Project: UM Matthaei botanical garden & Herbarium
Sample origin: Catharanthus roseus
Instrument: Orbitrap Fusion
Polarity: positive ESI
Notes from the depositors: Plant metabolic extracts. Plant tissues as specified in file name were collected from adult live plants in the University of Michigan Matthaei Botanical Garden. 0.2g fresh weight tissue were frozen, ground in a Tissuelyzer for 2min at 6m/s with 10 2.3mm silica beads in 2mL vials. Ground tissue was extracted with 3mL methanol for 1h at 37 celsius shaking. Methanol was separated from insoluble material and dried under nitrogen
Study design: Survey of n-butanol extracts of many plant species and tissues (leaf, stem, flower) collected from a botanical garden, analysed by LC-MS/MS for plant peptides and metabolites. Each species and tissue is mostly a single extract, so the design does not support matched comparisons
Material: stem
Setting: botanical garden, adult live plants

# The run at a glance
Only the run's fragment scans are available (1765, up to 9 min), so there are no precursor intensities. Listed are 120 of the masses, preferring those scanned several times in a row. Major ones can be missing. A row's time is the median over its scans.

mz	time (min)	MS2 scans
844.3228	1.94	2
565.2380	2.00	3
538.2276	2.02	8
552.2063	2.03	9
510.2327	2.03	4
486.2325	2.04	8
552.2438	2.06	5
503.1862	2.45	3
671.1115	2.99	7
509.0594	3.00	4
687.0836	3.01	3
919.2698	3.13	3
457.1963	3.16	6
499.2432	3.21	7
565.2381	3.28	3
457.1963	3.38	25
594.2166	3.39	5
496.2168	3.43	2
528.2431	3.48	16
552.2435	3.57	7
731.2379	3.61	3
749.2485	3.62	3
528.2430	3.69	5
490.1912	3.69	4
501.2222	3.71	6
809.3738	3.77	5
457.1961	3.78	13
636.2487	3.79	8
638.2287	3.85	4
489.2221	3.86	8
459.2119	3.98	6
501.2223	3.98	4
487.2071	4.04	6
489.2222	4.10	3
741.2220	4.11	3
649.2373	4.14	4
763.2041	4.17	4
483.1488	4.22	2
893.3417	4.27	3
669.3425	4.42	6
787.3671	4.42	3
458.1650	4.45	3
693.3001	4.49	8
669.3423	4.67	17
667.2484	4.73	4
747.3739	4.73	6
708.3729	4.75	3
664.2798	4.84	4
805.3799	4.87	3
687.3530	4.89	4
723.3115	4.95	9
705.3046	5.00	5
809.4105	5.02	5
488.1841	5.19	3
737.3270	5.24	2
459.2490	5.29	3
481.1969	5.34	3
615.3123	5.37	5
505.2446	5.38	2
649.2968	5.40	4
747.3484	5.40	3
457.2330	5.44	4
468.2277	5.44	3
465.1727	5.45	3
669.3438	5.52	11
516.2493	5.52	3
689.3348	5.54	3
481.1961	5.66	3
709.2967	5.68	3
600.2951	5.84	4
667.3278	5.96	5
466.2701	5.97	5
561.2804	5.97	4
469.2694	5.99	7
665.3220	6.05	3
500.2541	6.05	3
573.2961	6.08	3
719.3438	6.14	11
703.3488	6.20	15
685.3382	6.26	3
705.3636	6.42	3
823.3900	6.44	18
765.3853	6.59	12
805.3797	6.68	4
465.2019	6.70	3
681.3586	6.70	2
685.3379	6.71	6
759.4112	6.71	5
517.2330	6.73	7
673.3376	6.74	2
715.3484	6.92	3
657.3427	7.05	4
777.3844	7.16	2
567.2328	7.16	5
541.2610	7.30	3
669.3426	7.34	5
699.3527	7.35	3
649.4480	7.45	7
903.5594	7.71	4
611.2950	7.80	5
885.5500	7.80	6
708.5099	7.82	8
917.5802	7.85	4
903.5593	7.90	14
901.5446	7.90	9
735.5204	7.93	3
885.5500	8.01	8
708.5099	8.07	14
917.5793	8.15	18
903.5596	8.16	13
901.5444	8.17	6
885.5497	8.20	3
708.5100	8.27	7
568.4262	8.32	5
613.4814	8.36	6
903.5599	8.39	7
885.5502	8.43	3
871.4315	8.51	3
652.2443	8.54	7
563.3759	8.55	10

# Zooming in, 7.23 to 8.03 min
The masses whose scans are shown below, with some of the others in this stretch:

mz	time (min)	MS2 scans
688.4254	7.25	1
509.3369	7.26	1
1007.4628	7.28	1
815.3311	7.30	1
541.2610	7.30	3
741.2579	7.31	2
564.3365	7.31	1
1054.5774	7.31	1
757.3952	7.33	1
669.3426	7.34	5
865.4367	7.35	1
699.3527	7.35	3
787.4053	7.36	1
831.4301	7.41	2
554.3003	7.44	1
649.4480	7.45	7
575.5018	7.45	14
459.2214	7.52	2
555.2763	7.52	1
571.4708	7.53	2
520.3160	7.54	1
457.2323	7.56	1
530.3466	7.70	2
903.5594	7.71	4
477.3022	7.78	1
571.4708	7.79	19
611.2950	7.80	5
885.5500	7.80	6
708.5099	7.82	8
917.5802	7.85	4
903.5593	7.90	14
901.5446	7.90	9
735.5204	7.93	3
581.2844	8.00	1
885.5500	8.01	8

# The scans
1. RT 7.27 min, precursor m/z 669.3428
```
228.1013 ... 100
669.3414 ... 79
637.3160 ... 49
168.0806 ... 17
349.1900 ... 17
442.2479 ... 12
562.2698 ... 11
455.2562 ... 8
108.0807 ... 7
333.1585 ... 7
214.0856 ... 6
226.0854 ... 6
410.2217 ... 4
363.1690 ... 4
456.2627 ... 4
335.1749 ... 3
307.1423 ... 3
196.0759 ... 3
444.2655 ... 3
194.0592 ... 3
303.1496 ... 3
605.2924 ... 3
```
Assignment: Likely formula C42H44N4O4 ([M+H]+, ion C42H45N4O4+).
Peak assignments:
  669.3414: C42H45N4O4+ precursor
  637.3160: C41H41N4O3+ (loss of CH4O)
  562.2698: C35H36N3O4+
  456.2627: C29H34N3O2+
  442.2479: C28H32N3O2+
  410.2217: C27H28N3O+
  363.1690: C22H23N2O3+
  349.1900: C22H25N2O2+
  333.1585: C21H21N2O2+
  228.1013: C14H14NO2+
  214.0856: C13H12NO2+
  168.0806: C12H10N+
  108.0807: C7H10N+

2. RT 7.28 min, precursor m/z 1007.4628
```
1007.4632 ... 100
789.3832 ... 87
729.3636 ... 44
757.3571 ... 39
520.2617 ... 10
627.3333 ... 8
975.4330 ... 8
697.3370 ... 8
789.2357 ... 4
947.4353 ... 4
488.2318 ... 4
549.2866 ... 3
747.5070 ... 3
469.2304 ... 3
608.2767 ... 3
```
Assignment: Ion formula probably C49H76KO19+. This ion alone may not settle the call.
Peak assignments:
  1007.4632: C49H76KO19+ precursor
  975.4330: C48H72KO18+ (loss of CH4O)
  789.3832: C40H62KO13+
  757.3571: C39H58KO12+
  729.3636: C38H58KO11+
  697.3370: C37H54KO10+

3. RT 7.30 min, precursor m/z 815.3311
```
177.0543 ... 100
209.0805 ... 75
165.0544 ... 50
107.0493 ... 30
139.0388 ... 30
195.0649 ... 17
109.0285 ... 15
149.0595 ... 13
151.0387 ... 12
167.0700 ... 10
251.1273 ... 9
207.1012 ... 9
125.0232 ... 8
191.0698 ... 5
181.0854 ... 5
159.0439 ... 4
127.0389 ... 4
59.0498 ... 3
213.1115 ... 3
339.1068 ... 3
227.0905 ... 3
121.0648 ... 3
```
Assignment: The ion is C38H55O19+.
Peak assignments:
  251.1273: C14H19O4+
  209.0805: C11H13O4+
  207.1012: C12H15O3+
  195.0649: C10H11O4+
  191.0698: C11H11O3+
  181.0854: C10H13O3+
  177.0543: C10H9O3+
  167.0700: C9H11O3+
  165.0544: C9H9O3+
  159.0439: C10H7O2+
  151.0387: C8H7O3+
  149.0595: C9H9O2+
  139.0388: C7H7O3+
  125.0232: C6H5O3+
  109.0285: C6H5O2+
  107.0493: C7H7O+

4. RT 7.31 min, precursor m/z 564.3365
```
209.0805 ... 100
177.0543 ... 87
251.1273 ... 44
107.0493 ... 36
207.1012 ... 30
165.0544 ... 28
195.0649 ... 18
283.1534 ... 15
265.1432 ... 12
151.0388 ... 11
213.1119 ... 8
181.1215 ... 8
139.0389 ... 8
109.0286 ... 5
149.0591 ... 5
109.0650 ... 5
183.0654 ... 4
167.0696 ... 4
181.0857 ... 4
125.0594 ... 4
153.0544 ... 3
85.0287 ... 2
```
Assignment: Likely formula C27H46O11 ([M+NH4]+, ion C27H50NO11+).
Peak assignments:
  283.1534: C15H23O5+
  265.1432: C15H21O4+
  251.1273: C14H19O4+
  213.1119: C11H17O4+
  209.0805: C11H13O4+
  207.1012: C12H15O3+
  195.0649: C10H11O4+
  183.0654: C9H11O4+
  181.1215: C11H17O2+
  181.0857: C10H13O3+
  177.0543: C10H9O3+
  167.0696: C9H11O3+
  165.0544: C9H9O3+
  151.0388: C8H7O3+
  149.0591: C9H9O2+
  139.0389: C7H7O3+
  109.0650: C7H9O+
  109.0286: C6H5O2+
  107.0493: C7H7O+
Candidates for C27H46O11 [M+NH4]+, with the chance of each:
  C=CC1C(OC2OC(CO)C(O)C(O)C2O)OC=C(C(=O)OC)C1CC(OCCCC)OCCCCCC (in silico), p=0.13
  other, p=0.87

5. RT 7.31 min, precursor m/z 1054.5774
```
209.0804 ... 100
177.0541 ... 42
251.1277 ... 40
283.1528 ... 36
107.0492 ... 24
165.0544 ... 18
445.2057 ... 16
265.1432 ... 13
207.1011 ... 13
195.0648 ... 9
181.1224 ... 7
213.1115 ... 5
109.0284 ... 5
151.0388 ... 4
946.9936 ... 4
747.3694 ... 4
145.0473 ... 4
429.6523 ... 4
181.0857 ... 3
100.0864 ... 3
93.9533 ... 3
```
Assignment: Tentatively C=CC1C(OC2OC(CO)C(O)C(O)C2O)OC=C(C(=O)OC)C1CC(OCCCC)OCCCC or a related isomer (C25H42O11, [2M+NH4]+). Class: Prenol lipids. This ion alone may not settle the call.
Peak assignments:
  445.2057: C21H33O10+
  265.1432: C15H21O4+
  251.1277: C14H19O4+
  213.1115: C11H17O4+
  209.0804: C11H13O4+
  207.1011: C12H15O3+
  195.0648: C10H11O4+
  181.1224: C11H17O2+
  177.0541: C10H9O3+
  165.0544: C9H9O3+
  151.0388: C8H7O3+
  109.0284: C6H5O2+
  107.0492: C7H7O+

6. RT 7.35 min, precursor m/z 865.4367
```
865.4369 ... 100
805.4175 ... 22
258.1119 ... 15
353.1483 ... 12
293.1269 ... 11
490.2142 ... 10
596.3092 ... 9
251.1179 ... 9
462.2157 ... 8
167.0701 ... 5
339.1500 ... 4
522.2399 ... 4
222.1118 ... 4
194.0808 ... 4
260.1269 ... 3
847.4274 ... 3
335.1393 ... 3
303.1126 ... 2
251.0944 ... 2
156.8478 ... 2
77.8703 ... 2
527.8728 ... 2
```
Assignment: Precursor loses H2O to 847.4274, C2H4O2 to 805.4175. No formula scored well. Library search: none.

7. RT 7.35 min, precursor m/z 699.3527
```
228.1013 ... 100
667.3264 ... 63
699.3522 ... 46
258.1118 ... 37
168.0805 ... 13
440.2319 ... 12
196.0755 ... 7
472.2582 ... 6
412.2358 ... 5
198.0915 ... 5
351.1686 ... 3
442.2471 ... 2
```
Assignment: Ion formula probably C43H47N4O5+.
Peak assignments:
  699.3522: C43H47N4O5+ precursor
  667.3264: C42H43N4O4+ (loss of CH4O)
  472.2582: C29H34N3O3+
  440.2319: C28H30N3O2+
  258.1118: C15H16NO3+
  228.1013: C14H14NO2+
  198.0915: C13H12NO+
  196.0755: C13H10NO+
  168.0805: C12H10N+

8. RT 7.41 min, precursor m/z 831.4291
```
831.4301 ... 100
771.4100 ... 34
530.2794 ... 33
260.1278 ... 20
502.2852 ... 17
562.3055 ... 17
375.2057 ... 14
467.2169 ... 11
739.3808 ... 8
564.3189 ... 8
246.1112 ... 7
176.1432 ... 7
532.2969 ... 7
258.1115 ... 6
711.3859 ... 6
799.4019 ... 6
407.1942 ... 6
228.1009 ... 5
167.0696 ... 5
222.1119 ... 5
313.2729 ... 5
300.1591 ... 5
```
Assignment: Precursor loses CH4O to 799.4019, C2H4O2 to 771.4100. No formula scored well. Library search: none.

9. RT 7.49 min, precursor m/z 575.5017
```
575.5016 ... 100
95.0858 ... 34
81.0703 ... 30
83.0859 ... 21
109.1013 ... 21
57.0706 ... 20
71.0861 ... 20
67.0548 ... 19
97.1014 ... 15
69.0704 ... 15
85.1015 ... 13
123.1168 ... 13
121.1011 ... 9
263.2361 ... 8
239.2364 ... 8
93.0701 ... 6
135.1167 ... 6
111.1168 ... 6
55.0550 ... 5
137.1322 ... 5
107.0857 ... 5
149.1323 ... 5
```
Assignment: Likely formula C37H68O5 ([M+H-H2O]+, ion C37H67O4+).
Peak assignments:
  575.5016: C37H67O4+ precursor
  263.2361: C18H31O+
  239.2364: C16H31O+
  149.1323: C11H17+
  137.1322: C10H17+
  135.1167: C10H15+
  123.1168: C9H15+
  121.1011: C9H13+
  111.1168: C8H15+
  109.1013: C8H13+
  107.0857: C8H11+
  97.1014: C7H13+
  95.0858: C7H11+
  93.0701: C7H9+
  85.1015: C6H13+
  83.0859: C6H11+
  81.0703: C6H9+
  71.0861: C5H11+
  69.0704: C5H9+
  67.0548: C5H7+
  57.0706: C4H9+
  55.0550: C4H7+

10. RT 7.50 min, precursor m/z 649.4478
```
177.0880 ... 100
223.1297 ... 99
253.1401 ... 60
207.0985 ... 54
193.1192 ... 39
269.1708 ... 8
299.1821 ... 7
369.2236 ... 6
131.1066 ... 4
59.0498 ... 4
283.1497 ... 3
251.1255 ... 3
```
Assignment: Ion formula probably C39H62NaO6+. This ion alone may not settle the call.
Peak assignments:
  369.2236: C18H34NaO6+
  299.1821: C14H28NaO5+
  253.1401: C12H22NaO4+
  223.1297: C11H20NaO3+
  207.0985: C10H16NaO3+
  193.1192: C10H18NaO2+
  177.0880: C9H14NaO2+
  131.1066: C7H15O2+

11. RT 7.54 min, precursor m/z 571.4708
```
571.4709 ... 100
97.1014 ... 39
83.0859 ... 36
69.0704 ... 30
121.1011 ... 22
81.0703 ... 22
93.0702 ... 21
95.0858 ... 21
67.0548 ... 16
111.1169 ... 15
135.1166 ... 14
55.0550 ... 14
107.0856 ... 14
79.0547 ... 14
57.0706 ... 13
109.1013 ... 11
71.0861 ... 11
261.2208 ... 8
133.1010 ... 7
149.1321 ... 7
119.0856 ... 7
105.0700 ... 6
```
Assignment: Ion formula probably C37H63O4+.
Peak assignments:
  571.4709: C37H63O4+ precursor
  261.2208: C18H29O+
  149.1321: C11H17+
  135.1166: C10H15+
  133.1010: C10H13+
  121.1011: C9H13+
  119.0856: C9H11+
  111.1169: C8H15+
  109.1013: C8H13+
  107.0856: C8H11+
  105.0700: C8H9+
  97.1014: C7H13+
  95.0858: C7H11+
  93.0702: C7H9+
  83.0859: C6H11+
  81.0703: C6H9+
  79.0547: C6H7+
  71.0861: C5H11+
  69.0704: C5H9+
  67.0548: C5H7+
  57.0706: C4H9+
  55.0550: C4H7+

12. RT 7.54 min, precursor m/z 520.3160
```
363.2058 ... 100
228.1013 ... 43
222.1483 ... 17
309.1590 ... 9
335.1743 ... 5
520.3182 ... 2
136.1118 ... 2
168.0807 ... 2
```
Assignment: Ranked ion formulas (unconfirmed): C31H42N3O4+ 0.12. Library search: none.

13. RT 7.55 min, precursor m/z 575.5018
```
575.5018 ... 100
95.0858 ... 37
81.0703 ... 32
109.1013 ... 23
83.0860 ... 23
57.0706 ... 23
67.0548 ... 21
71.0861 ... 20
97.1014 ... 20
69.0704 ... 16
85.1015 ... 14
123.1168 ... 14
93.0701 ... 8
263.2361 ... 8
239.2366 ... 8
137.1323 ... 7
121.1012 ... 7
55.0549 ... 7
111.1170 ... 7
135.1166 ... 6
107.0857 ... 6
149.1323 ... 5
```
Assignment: Likely formula C37H68O5 ([M+H-H2O]+, ion C37H67O4+).
Peak assignments:
  575.5018: C37H67O4+ precursor
  263.2361: C18H31O+
  239.2366: C16H31O+
  149.1323: C11H17+
  137.1323: C10H17+
  135.1166: C10H15+
  123.1168: C9H15+
  121.1012: C9H13+
  111.1170: C8H15+
  109.1013: C8H13+
  107.0857: C8H11+
  97.1014: C7H13+
  95.0858: C7H11+
  93.0701: C7H9+
  85.1015: C6H13+
  83.0860: C6H11+
  81.0703: C6H9+
  71.0861: C5H11+
  69.0704: C5H9+
  67.0548: C5H7+
  57.0706: C4H9+
  55.0549: C4H7+

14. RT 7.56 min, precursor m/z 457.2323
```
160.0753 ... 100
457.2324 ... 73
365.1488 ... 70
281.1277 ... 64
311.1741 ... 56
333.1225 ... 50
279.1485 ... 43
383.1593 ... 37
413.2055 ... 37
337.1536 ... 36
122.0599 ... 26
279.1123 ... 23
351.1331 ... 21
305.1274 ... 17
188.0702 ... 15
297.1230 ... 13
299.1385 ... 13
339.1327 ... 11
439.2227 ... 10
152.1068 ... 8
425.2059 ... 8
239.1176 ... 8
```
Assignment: Likely formula C25H32N2O6 ([M+H]+, ion C25H33N2O6+).
Peak assignments:
  457.2324: C25H33N2O6+ precursor
  439.2227: C25H31N2O5+ (loss of H2O)
  425.2059: C24H29N2O5+ (loss of CH4O)
  413.2055: C23H29N2O5+ (loss of C2H4O)
  383.1593: C21H23N2O5+ (loss of C4H10O)
  339.1327: C19H19N2O4+
  337.1536: C20H21N2O3+
  333.1225: C17H19NO6+•
  311.1741: C19H23N2O2+
  305.1274: C16H19NO5+•
  299.1385: C17H19N2O3+
  297.1230: C17H17N2O3+
  281.1277: C17H17N2O2+
  279.1485: C18H19N2O+
  279.1123: C17H15N2O2+
  239.1176: C15H15N2O+
  188.0702: C11H10NO2+
  160.0753: C10H10NO+
  152.1068: C9H14NO+
  122.0599: C7H8NO+

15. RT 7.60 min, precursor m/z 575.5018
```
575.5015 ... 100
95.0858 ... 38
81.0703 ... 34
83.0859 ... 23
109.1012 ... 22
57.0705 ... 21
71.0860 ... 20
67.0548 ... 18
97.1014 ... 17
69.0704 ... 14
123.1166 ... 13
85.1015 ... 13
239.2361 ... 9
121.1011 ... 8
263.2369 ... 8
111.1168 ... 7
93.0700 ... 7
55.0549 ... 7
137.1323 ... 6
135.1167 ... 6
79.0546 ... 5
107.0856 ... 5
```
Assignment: Likely formula C37H68O5 ([M+H-H2O]+, ion C37H67O4+).
Peak assignments:
  575.5015: C37H67O4+ precursor
  263.2369: C18H31O+
  239.2361: C16H31O+
  137.1323: C10H17+
  135.1167: C10H15+
  123.1166: C9H15+
  121.1011: C9H13+
  111.1168: C8H15+
  109.1012: C8H13+
  107.0856: C8H11+
  97.1014: C7H13+
  95.0858: C7H11+
  93.0700: C7H9+
  85.1015: C6H13+
  83.0859: C6H11+
  81.0703: C6H9+
  79.0546: C6H7+
  71.0860: C5H11+
  69.0704: C5H9+
  67.0548: C5H7+
  57.0705: C4H9+
  55.0549: C4H7+

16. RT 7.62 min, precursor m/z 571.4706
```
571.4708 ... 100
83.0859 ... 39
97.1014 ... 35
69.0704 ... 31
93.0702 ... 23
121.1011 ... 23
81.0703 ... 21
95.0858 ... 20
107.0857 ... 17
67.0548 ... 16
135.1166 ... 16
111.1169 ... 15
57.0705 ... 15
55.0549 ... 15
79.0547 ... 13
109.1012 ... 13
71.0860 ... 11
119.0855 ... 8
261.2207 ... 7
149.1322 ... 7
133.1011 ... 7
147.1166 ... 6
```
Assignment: Ion formula probably C37H63O4+.
Peak assignments:
  571.4708: C37H63O4+ precursor
  261.2207: C18H29O+
  149.1322: C11H17+
  147.1166: C11H15+
  135.1166: C10H15+
  133.1011: C10H13+
  121.1011: C9H13+
  119.0855: C9H11+
  111.1169: C8H15+
  109.1012: C8H13+
  107.0857: C8H11+
  97.1014: C7H13+
  95.0858: C7H11+
  93.0702: C7H9+
  83.0859: C6H11+
  81.0703: C6H9+
  79.0547: C6H7+
  71.0860: C5H11+
  69.0704: C5H9+
  67.0548: C5H7+
  57.0705: C4H9+
  55.0549: C4H7+

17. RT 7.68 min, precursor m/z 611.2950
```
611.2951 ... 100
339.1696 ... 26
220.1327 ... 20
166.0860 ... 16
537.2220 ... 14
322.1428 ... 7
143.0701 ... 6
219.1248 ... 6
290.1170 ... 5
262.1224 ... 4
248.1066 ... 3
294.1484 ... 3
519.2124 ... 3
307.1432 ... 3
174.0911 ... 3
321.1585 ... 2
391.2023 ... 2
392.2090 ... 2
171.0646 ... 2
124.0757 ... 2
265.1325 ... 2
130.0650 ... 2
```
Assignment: Low-mass fragments fit 130.0650 C9H8N+. No formula scored well. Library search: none.

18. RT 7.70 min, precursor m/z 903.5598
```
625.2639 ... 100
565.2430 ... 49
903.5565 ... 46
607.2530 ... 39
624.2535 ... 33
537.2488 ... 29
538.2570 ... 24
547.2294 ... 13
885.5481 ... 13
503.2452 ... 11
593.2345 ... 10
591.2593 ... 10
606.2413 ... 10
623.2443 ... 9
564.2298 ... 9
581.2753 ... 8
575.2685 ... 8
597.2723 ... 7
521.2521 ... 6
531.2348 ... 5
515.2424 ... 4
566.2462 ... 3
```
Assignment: Tentatively C=Cc1c(C)c2cc3nc(c4c5nc(cc6[nH]c(cc1[nH]2)c(C)c6CC)C(C)=C5C(=O)OC4(O)C(=O)OC)C(CCC(=O)OCC=C(C)CCCC(C)CCCC(C)CCCC(C)C)C3C or a related isomer (C55H74N4O7, [M+H]+). Class: Tetrapyrroles and derivatives.
Peak assignments:
  903.5565: C55H75N4O7+ precursor
  625.2639: C35H37N4O7+
  607.2530: C35H35N4O6+
  597.2723: C34H37N4O6+
  591.2593: C35H35N4O5+
  581.2753: C34H37N4O5+
  575.2685: C35H35N4O4+
  565.2430: C33H33N4O5+
  547.2294: C30H33N3O7+•
  537.2488: C32H33N4O4+
  521.2521: C31H37O7+

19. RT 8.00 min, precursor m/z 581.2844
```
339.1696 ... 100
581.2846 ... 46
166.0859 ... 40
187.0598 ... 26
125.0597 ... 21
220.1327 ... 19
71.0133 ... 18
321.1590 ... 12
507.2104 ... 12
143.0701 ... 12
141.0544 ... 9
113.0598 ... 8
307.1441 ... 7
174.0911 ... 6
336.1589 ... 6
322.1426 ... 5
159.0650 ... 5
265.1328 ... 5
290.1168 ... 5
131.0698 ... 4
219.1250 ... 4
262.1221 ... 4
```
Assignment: Low-mass fragments fit 113.0598 C6H9O2+, 71.0133 C3H3O2+. No formula scored well. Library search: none.

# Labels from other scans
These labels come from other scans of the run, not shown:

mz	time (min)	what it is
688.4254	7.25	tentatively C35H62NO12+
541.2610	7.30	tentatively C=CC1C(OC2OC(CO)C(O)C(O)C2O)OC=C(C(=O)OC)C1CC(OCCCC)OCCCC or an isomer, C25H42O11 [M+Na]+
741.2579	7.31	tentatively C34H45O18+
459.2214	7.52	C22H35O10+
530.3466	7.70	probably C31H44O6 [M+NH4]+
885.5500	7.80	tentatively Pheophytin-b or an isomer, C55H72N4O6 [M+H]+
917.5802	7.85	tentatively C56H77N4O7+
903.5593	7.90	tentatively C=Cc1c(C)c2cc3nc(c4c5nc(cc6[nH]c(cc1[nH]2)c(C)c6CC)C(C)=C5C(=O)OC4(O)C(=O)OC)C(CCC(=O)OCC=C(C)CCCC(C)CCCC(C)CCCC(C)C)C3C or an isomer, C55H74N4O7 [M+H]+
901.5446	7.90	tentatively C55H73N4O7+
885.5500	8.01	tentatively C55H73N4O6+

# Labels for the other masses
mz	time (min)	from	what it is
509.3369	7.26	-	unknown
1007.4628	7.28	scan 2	tentatively C49H76KO19+
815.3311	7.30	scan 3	C38H55O19+
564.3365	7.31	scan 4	probably C27H46O11 [M+NH4]+
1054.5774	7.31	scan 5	tentatively C=CC1C(OC2OC(CO)C(O)C(O)C2O)OC=C(C(=O)OC)C1CC(OCCCC)OCCCC or an isomer, C25H42O11 [2M+NH4]+
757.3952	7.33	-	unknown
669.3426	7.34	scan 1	probably C42H44N4O4 [M+H]+
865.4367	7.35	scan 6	unknown
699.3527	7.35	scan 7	tentatively C43H47N4O5+
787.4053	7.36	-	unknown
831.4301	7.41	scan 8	unknown
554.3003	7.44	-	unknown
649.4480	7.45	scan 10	tentatively C39H62NaO6+
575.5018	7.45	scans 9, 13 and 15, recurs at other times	probably C37H68O5 [M+H-H2O]+ (perhaps background, or a peak's tail)
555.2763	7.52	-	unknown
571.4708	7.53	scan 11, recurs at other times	tentatively C37H63O4+ (perhaps background, or a peak's tail)
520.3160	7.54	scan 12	unknown
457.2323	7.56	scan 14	probably C25H32N2O6 [M+H]+
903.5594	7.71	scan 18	tentatively C=Cc1c(C)c2cc3nc(c4c5nc(cc6[nH]c(cc1[nH]2)c(C)c6CC)C(C)=C5C(=O)OC4(O)C(=O)OC)C(CCC(=O)OCC=C(C)CCCC(C)CCCC(C)CCCC(C)C)C3C or an isomer, C55H74N4O7 [M+H]+
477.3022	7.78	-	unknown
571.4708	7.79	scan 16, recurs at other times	tentatively C37H63O4+ (perhaps background, or a peak's tail)
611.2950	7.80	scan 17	unknown
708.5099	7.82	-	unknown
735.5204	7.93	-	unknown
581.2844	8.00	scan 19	unknown